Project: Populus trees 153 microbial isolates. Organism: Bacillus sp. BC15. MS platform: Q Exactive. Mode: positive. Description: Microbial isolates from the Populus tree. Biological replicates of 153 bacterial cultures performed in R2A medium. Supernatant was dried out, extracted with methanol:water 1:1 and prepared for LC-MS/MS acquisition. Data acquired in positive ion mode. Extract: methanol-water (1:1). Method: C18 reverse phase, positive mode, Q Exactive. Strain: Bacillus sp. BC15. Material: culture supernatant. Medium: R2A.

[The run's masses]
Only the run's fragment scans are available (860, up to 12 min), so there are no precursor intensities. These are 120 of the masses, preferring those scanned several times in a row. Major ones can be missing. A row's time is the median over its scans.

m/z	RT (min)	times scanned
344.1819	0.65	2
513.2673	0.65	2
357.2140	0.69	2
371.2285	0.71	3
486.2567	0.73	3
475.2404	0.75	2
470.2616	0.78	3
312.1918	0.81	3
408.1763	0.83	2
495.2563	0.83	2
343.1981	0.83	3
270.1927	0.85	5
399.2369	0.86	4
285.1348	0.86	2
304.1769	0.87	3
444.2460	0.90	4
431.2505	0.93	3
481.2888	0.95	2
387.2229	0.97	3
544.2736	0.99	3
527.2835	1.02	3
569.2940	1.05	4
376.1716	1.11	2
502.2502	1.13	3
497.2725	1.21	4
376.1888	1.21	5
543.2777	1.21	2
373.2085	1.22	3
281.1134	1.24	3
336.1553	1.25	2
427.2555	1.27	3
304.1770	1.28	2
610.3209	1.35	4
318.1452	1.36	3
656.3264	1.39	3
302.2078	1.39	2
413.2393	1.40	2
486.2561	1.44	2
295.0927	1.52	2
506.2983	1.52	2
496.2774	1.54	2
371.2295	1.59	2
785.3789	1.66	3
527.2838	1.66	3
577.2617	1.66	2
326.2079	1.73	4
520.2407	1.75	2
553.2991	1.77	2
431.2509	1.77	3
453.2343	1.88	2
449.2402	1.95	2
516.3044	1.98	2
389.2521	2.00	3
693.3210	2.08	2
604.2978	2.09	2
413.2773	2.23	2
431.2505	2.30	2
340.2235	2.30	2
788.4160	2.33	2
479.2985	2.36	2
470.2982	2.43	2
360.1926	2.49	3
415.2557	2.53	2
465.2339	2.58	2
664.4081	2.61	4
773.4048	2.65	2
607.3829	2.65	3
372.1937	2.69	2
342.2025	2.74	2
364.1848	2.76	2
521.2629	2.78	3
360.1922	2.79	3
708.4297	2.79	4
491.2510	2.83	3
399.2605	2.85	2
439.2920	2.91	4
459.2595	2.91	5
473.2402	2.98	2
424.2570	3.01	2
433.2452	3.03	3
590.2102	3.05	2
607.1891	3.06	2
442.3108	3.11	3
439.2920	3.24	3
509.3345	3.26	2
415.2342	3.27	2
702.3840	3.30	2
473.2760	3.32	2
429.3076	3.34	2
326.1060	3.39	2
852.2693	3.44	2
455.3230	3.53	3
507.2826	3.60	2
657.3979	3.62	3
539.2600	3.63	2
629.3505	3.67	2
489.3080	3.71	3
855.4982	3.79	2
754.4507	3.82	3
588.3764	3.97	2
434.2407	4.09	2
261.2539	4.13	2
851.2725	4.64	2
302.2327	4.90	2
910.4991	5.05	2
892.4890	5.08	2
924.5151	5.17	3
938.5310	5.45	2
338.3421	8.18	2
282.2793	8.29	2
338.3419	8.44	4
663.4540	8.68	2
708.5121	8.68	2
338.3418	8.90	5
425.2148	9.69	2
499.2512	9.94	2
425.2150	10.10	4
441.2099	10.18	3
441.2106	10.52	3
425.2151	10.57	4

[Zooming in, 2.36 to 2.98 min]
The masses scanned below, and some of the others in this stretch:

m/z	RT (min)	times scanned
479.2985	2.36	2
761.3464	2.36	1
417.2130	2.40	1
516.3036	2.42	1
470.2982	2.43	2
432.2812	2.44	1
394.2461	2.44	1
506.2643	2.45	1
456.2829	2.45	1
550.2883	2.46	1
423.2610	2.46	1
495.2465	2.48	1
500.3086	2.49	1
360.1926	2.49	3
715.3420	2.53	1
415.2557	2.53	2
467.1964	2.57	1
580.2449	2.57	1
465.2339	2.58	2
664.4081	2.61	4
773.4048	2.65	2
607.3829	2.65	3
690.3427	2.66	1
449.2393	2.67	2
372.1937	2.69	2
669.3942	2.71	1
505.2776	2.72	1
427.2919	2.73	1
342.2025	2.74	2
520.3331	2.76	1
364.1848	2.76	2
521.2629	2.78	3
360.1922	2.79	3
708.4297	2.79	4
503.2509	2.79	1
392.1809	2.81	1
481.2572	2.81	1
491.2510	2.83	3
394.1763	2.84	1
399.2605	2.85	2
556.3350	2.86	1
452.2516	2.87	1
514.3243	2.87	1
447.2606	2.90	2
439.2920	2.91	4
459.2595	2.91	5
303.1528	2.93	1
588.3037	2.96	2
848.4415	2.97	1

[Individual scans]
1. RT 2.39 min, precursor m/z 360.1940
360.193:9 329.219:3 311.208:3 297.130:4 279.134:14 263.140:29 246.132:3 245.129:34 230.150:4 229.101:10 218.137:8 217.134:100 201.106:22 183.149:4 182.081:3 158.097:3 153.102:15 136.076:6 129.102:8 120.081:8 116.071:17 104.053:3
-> C16H30N3O4S+; most likely C16H29N3O4S as [M+H]+. No structure assigned. This scan alone may not settle the call. (p = 0.83).
Peak formulas, by exact mass:
  m/z 116.071 C5H10NO2+
  m/z 136.076 C8H10NO+
  m/z 153.102 C8H13N2O+
  m/z 201.106 C9H17N2OS+
  m/z 217.134 C13H17N2O+
  m/z 229.101 C10H17N2O2S+
  m/z 230.150 C10H20N3O3+
  m/z 245.129 C14H17N2O2+
  m/z 263.140 C14H19N2O3+
  m/z 360.193 C16H30N3O4S+ precursor

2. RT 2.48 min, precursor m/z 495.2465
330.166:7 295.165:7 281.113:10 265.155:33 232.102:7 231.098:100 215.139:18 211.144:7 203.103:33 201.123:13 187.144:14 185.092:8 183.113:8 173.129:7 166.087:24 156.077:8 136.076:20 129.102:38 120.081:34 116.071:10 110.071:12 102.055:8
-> C23H35N4O8+; most likely C23H34N4O8 as [M+H]+. No structure assigned. This scan alone may not settle the call. (p = 0.81).
Peak formulas, by exact mass:
  m/z 102.055 C4H8NO2+
  m/z 110.071 C5H8N3+
  m/z 116.071 C5H10NO2+
  m/z 136.076 C8H10NO+
  m/z 156.077 C6H10N3O2+
  m/z 166.087 C9H12NO2+
  m/z 173.129 C8H17N2O2+
  m/z 183.113 C9H15N2O2+
  m/z 185.092 C8H13N2O3+
  m/z 187.144 C9H19N2O2+
  m/z 201.123 C9H17N2O3+
  m/z 203.103 C8H15N2O4+
  m/z 211.144 C11H19N2O2+
  m/z 215.139 C10H19N2O3+
  m/z 231.098 C9H15N2O5+
  m/z 265.155 C14H21N2O3+
  m/z 281.113 C13H17N2O5+
  m/z 295.165 C15H23N2O4+
  m/z 330.166 C14H24N3O6+
Candidates for C23H34N4O8 [M+H]+, with the chance of each:
  CC(C)C(NC(=O)C(CCC(=O)O)NC(=O)C(N)C(C)O)C(=O)NC(Cc1ccccc1)C(=O)O (in silico) (0.14)
  something else (0.86)

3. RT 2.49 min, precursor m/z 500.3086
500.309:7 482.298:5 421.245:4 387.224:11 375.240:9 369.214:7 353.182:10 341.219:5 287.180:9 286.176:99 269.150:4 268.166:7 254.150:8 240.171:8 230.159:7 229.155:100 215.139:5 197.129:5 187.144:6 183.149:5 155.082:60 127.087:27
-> C23H42N5O7+; most likely C23H41N5O7 as [M+H]+. No structure assigned. (p = 0.96). Likely class: Polypeptides.
Peak formulas, by exact mass:
  m/z 127.087 C6H11N2O+
  m/z 155.082 C7H11N2O2+
  m/z 183.149 C10H19N2O+
  m/z 187.144 C9H19N2O2+
  m/z 197.129 C10H17N2O2+
  m/z 215.139 C10H19N2O3+
  m/z 229.155 C11H21N2O3+
  m/z 240.171 C12H22N3O2+
  m/z 254.150 C12H20N3O3+
  m/z 268.166 C13H22N3O3+
  m/z 269.150 C13H21N2O4+
  m/z 286.176 C13H24N3O4+
  m/z 341.219 C16H29N4O4+
  m/z 353.182 C16H25N4O5+
  m/z 369.214 C17H29N4O5+
  m/z 387.224 C17H31N4O6+
  m/z 421.245 C21H33N4O5+
  m/z 482.298 C23H40N5O6+
  m/z 500.309 C23H42N5O7+ precursor

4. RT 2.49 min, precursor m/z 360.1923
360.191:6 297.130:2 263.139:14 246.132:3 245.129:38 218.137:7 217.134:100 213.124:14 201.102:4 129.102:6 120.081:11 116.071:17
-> Likely Pro-Phe-Pro, O=C(NC(Cc1ccccc1)C(=O)N1CCCC1C(=O)O)C1CCCN1 or a close isomer (C19H25N3O4, [M+H]+). (p = 0.72). Likely class: Polypeptides.
Peak formulas, by exact mass:
  m/z 116.071 C5H10NO2+
  m/z 213.124 C10H17N2O3+
  m/z 217.134 C13H17N2O+
  m/z 245.129 C14H17N2O2+
  m/z 263.139 C14H19N2O3+
  m/z 360.191 C19H26N3O4+ precursor

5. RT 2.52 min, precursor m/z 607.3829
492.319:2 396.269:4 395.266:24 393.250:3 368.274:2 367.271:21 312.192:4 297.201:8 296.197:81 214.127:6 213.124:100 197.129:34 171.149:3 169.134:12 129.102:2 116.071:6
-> Tentatively CC(C)C(NC(=O)C1CCCN1)C(=O)NC(C(=O)NC(C(=O)N1CCCC1C(=O)N1CCCC1C(=O)O)C(C)C)C(C)C or a related isomer (C30H50N6O7, [M+H]+). (p = 0.65). Likely class: Polypeptides.
Peak formulas, by exact mass:
  m/z 116.071 C5H10NO2+
  m/z 169.134 C9H17N2O+
  m/z 197.129 C10H17N2O2+
  m/z 213.124 C10H17N2O3+
  m/z 296.197 C15H26N3O3+
  m/z 312.192 C15H26N3O4+
  m/z 367.271 C19H35N4O3+
  m/z 395.266 C20H35N4O4+

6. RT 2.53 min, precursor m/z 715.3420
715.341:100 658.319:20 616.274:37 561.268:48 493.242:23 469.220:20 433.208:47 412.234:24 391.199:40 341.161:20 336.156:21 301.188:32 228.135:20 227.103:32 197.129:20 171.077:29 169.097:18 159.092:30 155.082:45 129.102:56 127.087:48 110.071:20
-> C33H47N8O10+; most likely C33H46N8O10 as [M+H]+. No structure assigned. This scan alone may not settle the call. (p = 0.87).
Peak formulas, by exact mass:
  m/z 110.071 C5H8N3+
  m/z 127.087 C6H11N2O+
  m/z 155.082 C7H11N2O2+
  m/z 159.092 C10H11N2+
  m/z 169.097 C8H13N2O2+
  m/z 171.077 C7H11N2O3+
  m/z 197.129 C10H17N2O2+
  m/z 227.103 C10H15N2O4+
  m/z 228.135 C10H18N3O3+
  m/z 493.242 C22H33N6O7+
  m/z 561.268 C26H37N6O8+
  m/z 616.274 C28H38N7O9+
  m/z 658.319 C31H44N7O9+
  m/z 715.341 C33H47N8O10+ precursor

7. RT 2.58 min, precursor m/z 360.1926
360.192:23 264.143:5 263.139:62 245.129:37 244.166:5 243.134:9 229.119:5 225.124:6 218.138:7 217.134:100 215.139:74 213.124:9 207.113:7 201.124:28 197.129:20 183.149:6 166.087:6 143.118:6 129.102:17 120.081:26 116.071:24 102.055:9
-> Tentatively Pro-Pro-Phe, O=C(O)C(Cc1ccccc1)NC(=O)C1CCCN1C(=O)C1CCCN1 or a related isomer (C19H25N3O4, [M+H]+). (p = 0.51).
Peak formulas, by exact mass:
  m/z 102.055 C4H8NO2+
  m/z 116.071 C5H10NO2+
  m/z 143.118 C7H15N2O+
  m/z 166.087 C9H12NO2+
  m/z 183.149 C10H19N2O+
  m/z 197.129 C10H17N2O2+
  m/z 201.124 C9H17N2O3+
  m/z 207.113 C11H15N2O2+
  m/z 213.124 C10H17N2O3+
  m/z 215.139 C10H19N2O3+
  m/z 217.134 C13H17N2O+
  m/z 225.124 C11H17N2O3+
  m/z 229.119 C10H17N2O4+
  m/z 243.134 C11H19N2O4+
  m/z 244.166 C11H22N3O3+
  m/z 245.129 C14H17N2O2+
  m/z 263.139 C14H19N2O3+
  m/z 360.192 C19H26N3O4+ precursor

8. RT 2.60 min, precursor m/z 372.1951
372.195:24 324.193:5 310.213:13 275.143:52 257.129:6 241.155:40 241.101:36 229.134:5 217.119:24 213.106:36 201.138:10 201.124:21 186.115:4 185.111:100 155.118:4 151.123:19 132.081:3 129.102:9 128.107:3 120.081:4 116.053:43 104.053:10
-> C17H30N3O4S+; most likely C17H29N3O4S as [M+H]+. No structure assigned. This scan alone may not settle the call. (p = 0.76).
Peak formulas, by exact mass:
  m/z 104.053 C4H10NS+
  m/z 116.053 C5H10NS+
  m/z 151.123 C9H15N2+
  m/z 155.118 C8H15N2O+
  m/z 185.111 C9H17N2S+
  m/z 201.124 C9H17N2O3+
  m/z 201.138 C13H17N2+
  m/z 213.106 C10H17N2OS+
  m/z 217.119 C9H17N2O4+
  m/z 229.134 C14H17N2O+
  m/z 241.101 C11H17N2O2S+
  m/z 241.155 C12H21N2O3+
  m/z 257.129 C15H17N2O2+
  m/z 275.143 C12H23N2O3S+
  m/z 310.213 C16H28N3O3+
  m/z 324.193 C16H26N3O4+
  m/z 372.195 C17H30N3O4S+ precursor

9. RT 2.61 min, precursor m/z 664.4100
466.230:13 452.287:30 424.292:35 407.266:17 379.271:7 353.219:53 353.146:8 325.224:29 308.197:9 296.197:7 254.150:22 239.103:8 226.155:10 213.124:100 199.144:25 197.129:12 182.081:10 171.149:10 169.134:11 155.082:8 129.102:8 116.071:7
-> By mass alone: 171.149 C9H19N2O+, 169.134 C9H17N2O+, 155.082 C7H11N2O2+, 116.071 C5H10NO2+.

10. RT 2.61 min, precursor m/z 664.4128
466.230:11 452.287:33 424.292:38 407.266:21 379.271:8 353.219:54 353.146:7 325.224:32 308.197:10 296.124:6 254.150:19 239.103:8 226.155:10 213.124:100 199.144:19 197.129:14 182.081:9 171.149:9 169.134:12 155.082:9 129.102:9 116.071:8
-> Candidate ion formulas, none certain: C30H58N5O11+ 0.10. By mass alone: 171.149 C9H19N2O+, 169.134 C9H17N2O+, 155.082 C7H11N2O2+, 116.071 C5H10NO2+.

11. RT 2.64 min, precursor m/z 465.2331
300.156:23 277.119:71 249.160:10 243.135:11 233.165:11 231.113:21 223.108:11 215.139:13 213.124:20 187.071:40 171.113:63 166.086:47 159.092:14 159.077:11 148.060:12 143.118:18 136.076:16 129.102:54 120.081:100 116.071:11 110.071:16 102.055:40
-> C22H33N4O7+; most likely C22H32N4O7 as [M+H]+. No structure assigned. (p = 0.97). Likely class: Polypeptides.
Peak formulas, by exact mass:
  m/z 102.055 C4H8NO2+
  m/z 110.071 C5H8N3+
  m/z 116.071 C5H10NO2+
  m/z 136.076 C8H10NO+
  m/z 143.118 C7H15N2O+
  m/z 148.060 C5H10NO4+
  m/z 159.077 C6H11N2O3+
  m/z 159.092 C10H11N2+
  m/z 166.086 C9H12NO2+
  m/z 171.113 C8H15N2O2+
  m/z 187.071 C7H11N2O4+
  m/z 213.124 C10H17N2O3+
  m/z 215.139 C10H19N2O3+
  m/z 223.108 C11H15N2O3+
  m/z 231.113 C13H15N2O2+
  m/z 233.165 C14H21N2O+
  m/z 243.135 C11H19N2O4+
  m/z 249.160 C14H21N2O2+
  m/z 277.119 C14H17N2O4+
  m/z 300.156 C13H22N3O5+

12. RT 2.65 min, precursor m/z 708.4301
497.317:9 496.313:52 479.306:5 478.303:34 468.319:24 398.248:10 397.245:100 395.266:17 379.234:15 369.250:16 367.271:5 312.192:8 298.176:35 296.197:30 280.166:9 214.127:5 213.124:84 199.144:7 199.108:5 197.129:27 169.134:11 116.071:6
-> Likely CC(C)C(NC(=O)C(NC(=O)C1CCCN1C(=O)C(N)C(C)O)C(C)C)C(=O)NC(C(=O)N1CCCC1C(=O)N1CCCC1C(=O)O)C(C)C or a close isomer (C34H57N7O9, [M+H]+). (p = 0.80).
Peak formulas, by exact mass:
  m/z 116.071 C5H10NO2+
  m/z 169.134 C9H17N2O+
  m/z 197.129 C10H17N2O2+
  m/z 199.108 C9H15N2O3+
  m/z 199.144 C10H19N2O2+
  m/z 213.124 C10H17N2O3+
  m/z 280.166 C14H22N3O3+
  m/z 296.197 C15H26N3O3+
  m/z 298.176 C14H24N3O4+
  m/z 312.192 C15H26N3O4+
  m/z 367.271 C19H35N4O3+
  m/z 496.313 C24H42N5O6+

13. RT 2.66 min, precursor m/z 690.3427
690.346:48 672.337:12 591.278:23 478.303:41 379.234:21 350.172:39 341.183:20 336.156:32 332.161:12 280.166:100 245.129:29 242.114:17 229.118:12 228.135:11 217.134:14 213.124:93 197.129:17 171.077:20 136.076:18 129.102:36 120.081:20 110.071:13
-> By mass alone: 171.077 C7H11N2O3+, 136.076 C8H10NO+, 110.071 C5H8N3+. Possible markers: 136.076 (tyrosine immonium).

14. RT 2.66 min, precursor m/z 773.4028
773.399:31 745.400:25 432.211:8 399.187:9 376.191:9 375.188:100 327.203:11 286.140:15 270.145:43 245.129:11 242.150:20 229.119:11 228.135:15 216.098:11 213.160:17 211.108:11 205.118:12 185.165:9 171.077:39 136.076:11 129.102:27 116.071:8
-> By mass alone: 171.077 C7H11N2O3+, 136.076 C8H10NO+, 116.071 C5H10NO2+.

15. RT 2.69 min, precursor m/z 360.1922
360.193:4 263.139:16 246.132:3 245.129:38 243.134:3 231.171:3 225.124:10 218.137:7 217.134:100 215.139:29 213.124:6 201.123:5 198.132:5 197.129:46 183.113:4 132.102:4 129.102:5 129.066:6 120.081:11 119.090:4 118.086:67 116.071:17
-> Tentatively Pro-Phe-Pro, O=C(NC(Cc1ccccc1)C(=O)N1CCCC1C(=O)O)C1CCCN1 or a related isomer (C19H25N3O4, [M+H]+). (p = 0.51).
Peak formulas, by exact mass:
  m/z 116.071 C5H10NO2+
  m/z 118.086 C5H12NO2+
  m/z 129.066 C5H9N2O2+
  m/z 132.102 C6H14NO2+
  m/z 197.129 C10H17N2O2+
  m/z 201.123 C9H17N2O3+
  m/z 213.124 C10H17N2O3+
  m/z 215.139 C10H19N2O3+
  m/z 217.134 C13H17N2O+
  m/z 225.124 C11H17N2O3+
  m/z 245.129 C14H17N2O2+
  m/z 263.139 C14H19N2O3+
  m/z 360.193 C19H26N3O4+ precursor
Candidates for C19H25N3O4 [M+H]+, with the chance of each:
  Pro-Phe-Pro, O=C(NC(Cc1ccccc1)C(=O)N1CCCC1C(=O)O)C1CCCN1 (0.28)
  Phe-Pro-Pro, NC(Cc1ccccc1)C(=O)N1CCCC1C(=O)N1CCCC1C(=O)O (0.22)
  something else (0.50)

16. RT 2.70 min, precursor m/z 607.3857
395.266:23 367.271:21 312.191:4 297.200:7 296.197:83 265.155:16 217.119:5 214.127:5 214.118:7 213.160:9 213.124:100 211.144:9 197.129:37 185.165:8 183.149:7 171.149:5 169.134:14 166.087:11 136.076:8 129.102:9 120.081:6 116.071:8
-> Candidate ion formulas, none certain: C35H51N4O5+ 0.21. By mass alone: 171.149 C9H19N2O+, 169.134 C9H17N2O+, 136.076 C8H10NO+, 116.071 C5H10NO2+.

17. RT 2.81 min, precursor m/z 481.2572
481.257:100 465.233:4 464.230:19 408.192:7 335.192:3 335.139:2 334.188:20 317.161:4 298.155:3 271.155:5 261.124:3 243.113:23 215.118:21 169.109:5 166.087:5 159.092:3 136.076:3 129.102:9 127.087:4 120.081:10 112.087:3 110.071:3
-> Best ion formula, uncertain: C25H33N6O4+. (p = 0.76).
Peak formulas, by exact mass:
  m/z 110.071 C5H8N3+
  m/z 112.087 C5H10N3+
  m/z 127.087 C6H11N2O+
  m/z 136.076 C8H10NO+
  m/z 159.092 C10H11N2+
  m/z 166.087 C9H12NO2+
  m/z 169.109 C7H13N4O+
  m/z 215.118 C13H15N2O+
  m/z 243.113 C14H15N2O2+
  m/z 261.124 C14H17N2O3+
  m/z 271.155 C15H19N4O+
  m/z 298.155 C17H20N3O2+
  m/z 317.161 C16H21N4O3+
  m/z 334.188 C16H24N5O3+
  m/z 335.139 C20H19N2O3+
  m/z 408.192 C23H26N3O4+
  m/z 464.230 C25H30N5O4+
  m/z 481.257 C25H33N6O4+ precursor

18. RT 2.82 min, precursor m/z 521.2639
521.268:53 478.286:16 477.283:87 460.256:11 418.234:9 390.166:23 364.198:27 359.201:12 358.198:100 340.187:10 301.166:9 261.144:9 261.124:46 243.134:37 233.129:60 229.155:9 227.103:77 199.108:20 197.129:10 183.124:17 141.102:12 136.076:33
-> By mass alone: 141.102 C7H13N2O+, 136.076 C8H10NO+. Possible markers: 136.076 (tyrosine immonium).

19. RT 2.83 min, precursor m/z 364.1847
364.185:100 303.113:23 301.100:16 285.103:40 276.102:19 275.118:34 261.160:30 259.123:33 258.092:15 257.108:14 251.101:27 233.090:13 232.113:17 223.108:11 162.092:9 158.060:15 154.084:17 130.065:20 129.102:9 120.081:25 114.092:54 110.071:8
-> C16H27N3NaO5+; most likely C16H27N3O5 as [M+Na]+. No structure assigned. This scan alone may not settle the call. (p = 0.92).
Peak formulas, by exact mass:
  m/z 110.071 C5H8N3+
  m/z 114.092 C6H12NO+
  m/z 130.065 C9H8N+
  m/z 154.084 C6H13NNaO2+
  m/z 158.060 C10H8NO+
  m/z 162.092 C10H12NO+
  m/z 223.108 C11H15N2O3+
  m/z 233.090 C10H14N2NaO3+
  m/z 251.101 C10H16N2NaO4+
  m/z 261.160 C15H21N2O2+
  m/z 364.185 C16H27N3NaO5+ precursor

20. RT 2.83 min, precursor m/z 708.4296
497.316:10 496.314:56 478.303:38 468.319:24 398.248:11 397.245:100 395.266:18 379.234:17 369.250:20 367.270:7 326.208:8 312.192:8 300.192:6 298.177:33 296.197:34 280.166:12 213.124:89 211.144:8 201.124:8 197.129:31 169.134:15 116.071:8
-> Likely CC(C)C(NC(=O)C(NC(=O)C1CCCN1C(=O)C(N)C(C)O)C(C)C)C(=O)NC(C(=O)N1CCCC1C(=O)N1CCCC1C(=O)O)C(C)C or a close isomer (C34H57N7O9, [M+H]+). (p = 0.79).
Peak formulas, by exact mass:
  m/z 116.071 C5H10NO2+
  m/z 169.134 C9H17N2O+
  m/z 197.129 C10H17N2O2+
  m/z 201.124 C9H17N2O3+
  m/z 211.144 C11H19N2O2+
  m/z 213.124 C10H17N2O3+
  m/z 280.166 C14H22N3O3+
  m/z 296.197 C15H26N3O3+
  m/z 312.192 C15H26N3O4+
  m/z 369.250 C18H33N4O4+
  m/z 496.314 C24H42N5O6+

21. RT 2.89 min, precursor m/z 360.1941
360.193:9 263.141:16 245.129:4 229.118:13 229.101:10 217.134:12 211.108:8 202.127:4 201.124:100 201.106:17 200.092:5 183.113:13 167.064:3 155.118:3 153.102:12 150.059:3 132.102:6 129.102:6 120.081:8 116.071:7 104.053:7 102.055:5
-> C19H26N3O4+; most likely C19H25N3O4 as [M+H]+. No structure assigned. (p = 0.88).
Peak formulas, by exact mass:
  m/z 102.055 C4H8NO2+
  m/z 116.071 C5H10NO2+
  m/z 132.102 C6H14NO2+
  m/z 153.102 C8H13N2O+
  m/z 183.113 C9H15N2O2+
  m/z 200.092 C9H14NO4+
  m/z 201.124 C9H17N2O3+
  m/z 211.108 C10H15N2O3+
  m/z 217.134 C13H17N2O+
  m/z 229.101 C18H13+
  m/z 229.118 C10H17N2O4+
  m/z 245.129 C14H17N2O2+
  m/z 360.193 C19H26N3O4+ precursor
Candidates for C19H25N3O4 [M+H]+, with the chance of each:
  Pro-Phe-Pro, O=C(NC(Cc1ccccc1)C(=O)N1CCCC1C(=O)O)C1CCCN1 (0.46)
  Phe-Pro-Pro, NC(Cc1ccccc1)C(=O)N1CCCC1C(=O)N1CCCC1C(=O)O (0.19)
  something else (0.35)

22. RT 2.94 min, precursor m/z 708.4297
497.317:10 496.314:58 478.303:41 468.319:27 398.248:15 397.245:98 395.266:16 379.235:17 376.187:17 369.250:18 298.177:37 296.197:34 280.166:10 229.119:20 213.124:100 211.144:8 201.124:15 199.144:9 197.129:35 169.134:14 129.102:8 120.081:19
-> Likely CC(C)C(NC(=O)C(NC(=O)C1CCCN1C(=O)C(N)C(C)O)C(C)C)C(=O)NC(C(=O)N1CCCC1C(=O)N1CCCC1C(=O)O)C(C)C or a close isomer (C34H57N7O9, [M+H]+). (p = 0.79).
Peak formulas, by exact mass:
  m/z 169.134 C9H17N2O+
  m/z 197.129 C10H17N2O2+
  m/z 199.144 C10H19N2O2+
  m/z 201.124 C9H17N2O3+
  m/z 211.144 C11H19N2O2+
  m/z 213.124 C10H17N2O3+
  m/z 229.119 C10H17N2O4+
  m/z 280.166 C14H22N3O3+
  m/z 296.197 C15H26N3O3+
  m/z 369.250 C18H33N4O4+
  m/z 379.235 C19H31N4O4+
  m/z 496.314 C24H42N5O6+

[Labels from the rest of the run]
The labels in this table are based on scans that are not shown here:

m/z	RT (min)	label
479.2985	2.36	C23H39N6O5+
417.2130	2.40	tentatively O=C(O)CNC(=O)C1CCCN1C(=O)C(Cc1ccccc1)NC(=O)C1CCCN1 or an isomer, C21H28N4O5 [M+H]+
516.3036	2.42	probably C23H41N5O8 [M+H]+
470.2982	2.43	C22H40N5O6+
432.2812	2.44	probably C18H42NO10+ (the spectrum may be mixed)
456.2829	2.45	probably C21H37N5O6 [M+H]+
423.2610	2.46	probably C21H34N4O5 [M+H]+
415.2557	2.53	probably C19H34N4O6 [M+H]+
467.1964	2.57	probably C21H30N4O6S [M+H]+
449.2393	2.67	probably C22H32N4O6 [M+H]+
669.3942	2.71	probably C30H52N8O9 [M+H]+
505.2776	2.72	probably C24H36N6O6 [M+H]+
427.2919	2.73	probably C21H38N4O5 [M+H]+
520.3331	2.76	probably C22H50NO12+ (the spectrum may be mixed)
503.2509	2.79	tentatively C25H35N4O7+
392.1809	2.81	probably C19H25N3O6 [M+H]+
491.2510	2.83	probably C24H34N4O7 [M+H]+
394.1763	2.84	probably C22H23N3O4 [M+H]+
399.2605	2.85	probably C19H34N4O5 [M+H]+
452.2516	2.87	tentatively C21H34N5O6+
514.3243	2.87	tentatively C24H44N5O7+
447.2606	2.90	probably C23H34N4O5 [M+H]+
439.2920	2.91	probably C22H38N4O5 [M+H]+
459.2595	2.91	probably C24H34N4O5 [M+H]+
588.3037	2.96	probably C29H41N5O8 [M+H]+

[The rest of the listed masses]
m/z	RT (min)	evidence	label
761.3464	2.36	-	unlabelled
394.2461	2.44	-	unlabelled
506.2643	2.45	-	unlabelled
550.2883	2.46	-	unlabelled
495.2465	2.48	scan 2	probably C23H34N4O8 [M+H]+
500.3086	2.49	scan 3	probably C23H41N5O7 [M+H]+
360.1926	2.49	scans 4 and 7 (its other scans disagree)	likely Pro-Phe-Pro or an isomer, C19H25N3O4 [M+H]+
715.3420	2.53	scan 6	probably C33H46N8O10 [M+H]+
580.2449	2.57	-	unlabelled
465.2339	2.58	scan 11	probably C22H32N4O7 [M+H]+
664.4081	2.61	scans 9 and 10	unlabelled
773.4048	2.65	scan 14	unlabelled
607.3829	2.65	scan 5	tentatively CC(C)C(NC(=O)C1CCCN1)C(=O)NC(C(=O)NC(C(=O)N1CCCC1C(=O)N1CCCC1C(=O)O)C(C)C)C(C)C or an isomer, C30H50N6O7 [M+H]+
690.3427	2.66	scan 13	unlabelled
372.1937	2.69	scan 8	probably C17H29N3O4S [M+H]+
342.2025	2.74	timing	probably [M+H]+ of the molecule that gives 364.1848 (C16H27N3O5)
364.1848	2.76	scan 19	probably C16H27N3O5 [M+Na]+
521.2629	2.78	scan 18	unlabelled
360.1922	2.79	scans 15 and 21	tentatively Pro-Phe-Pro or an isomer, C19H25N3O4 [M+H]+
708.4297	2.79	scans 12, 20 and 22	likely CC(C)C(NC(=O)C(NC(=O)C1CCCN1C(=O)C(N)C(C)O)C(C)C)C(=O)NC(C(=O)N1CCCC1C(=O)N1CCCC1C(=O)O)C(C)C or an isomer, C34H57N7O9 [M+H]+
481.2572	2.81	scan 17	tentatively C25H33N6O4+
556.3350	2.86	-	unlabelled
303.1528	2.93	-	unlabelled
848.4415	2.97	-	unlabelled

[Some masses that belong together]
- At 2.76 min, 2 masses probably come from one molecule, C16H27N3O5: 364.1848 [M+Na]+ and 342.2025 [M+H]+.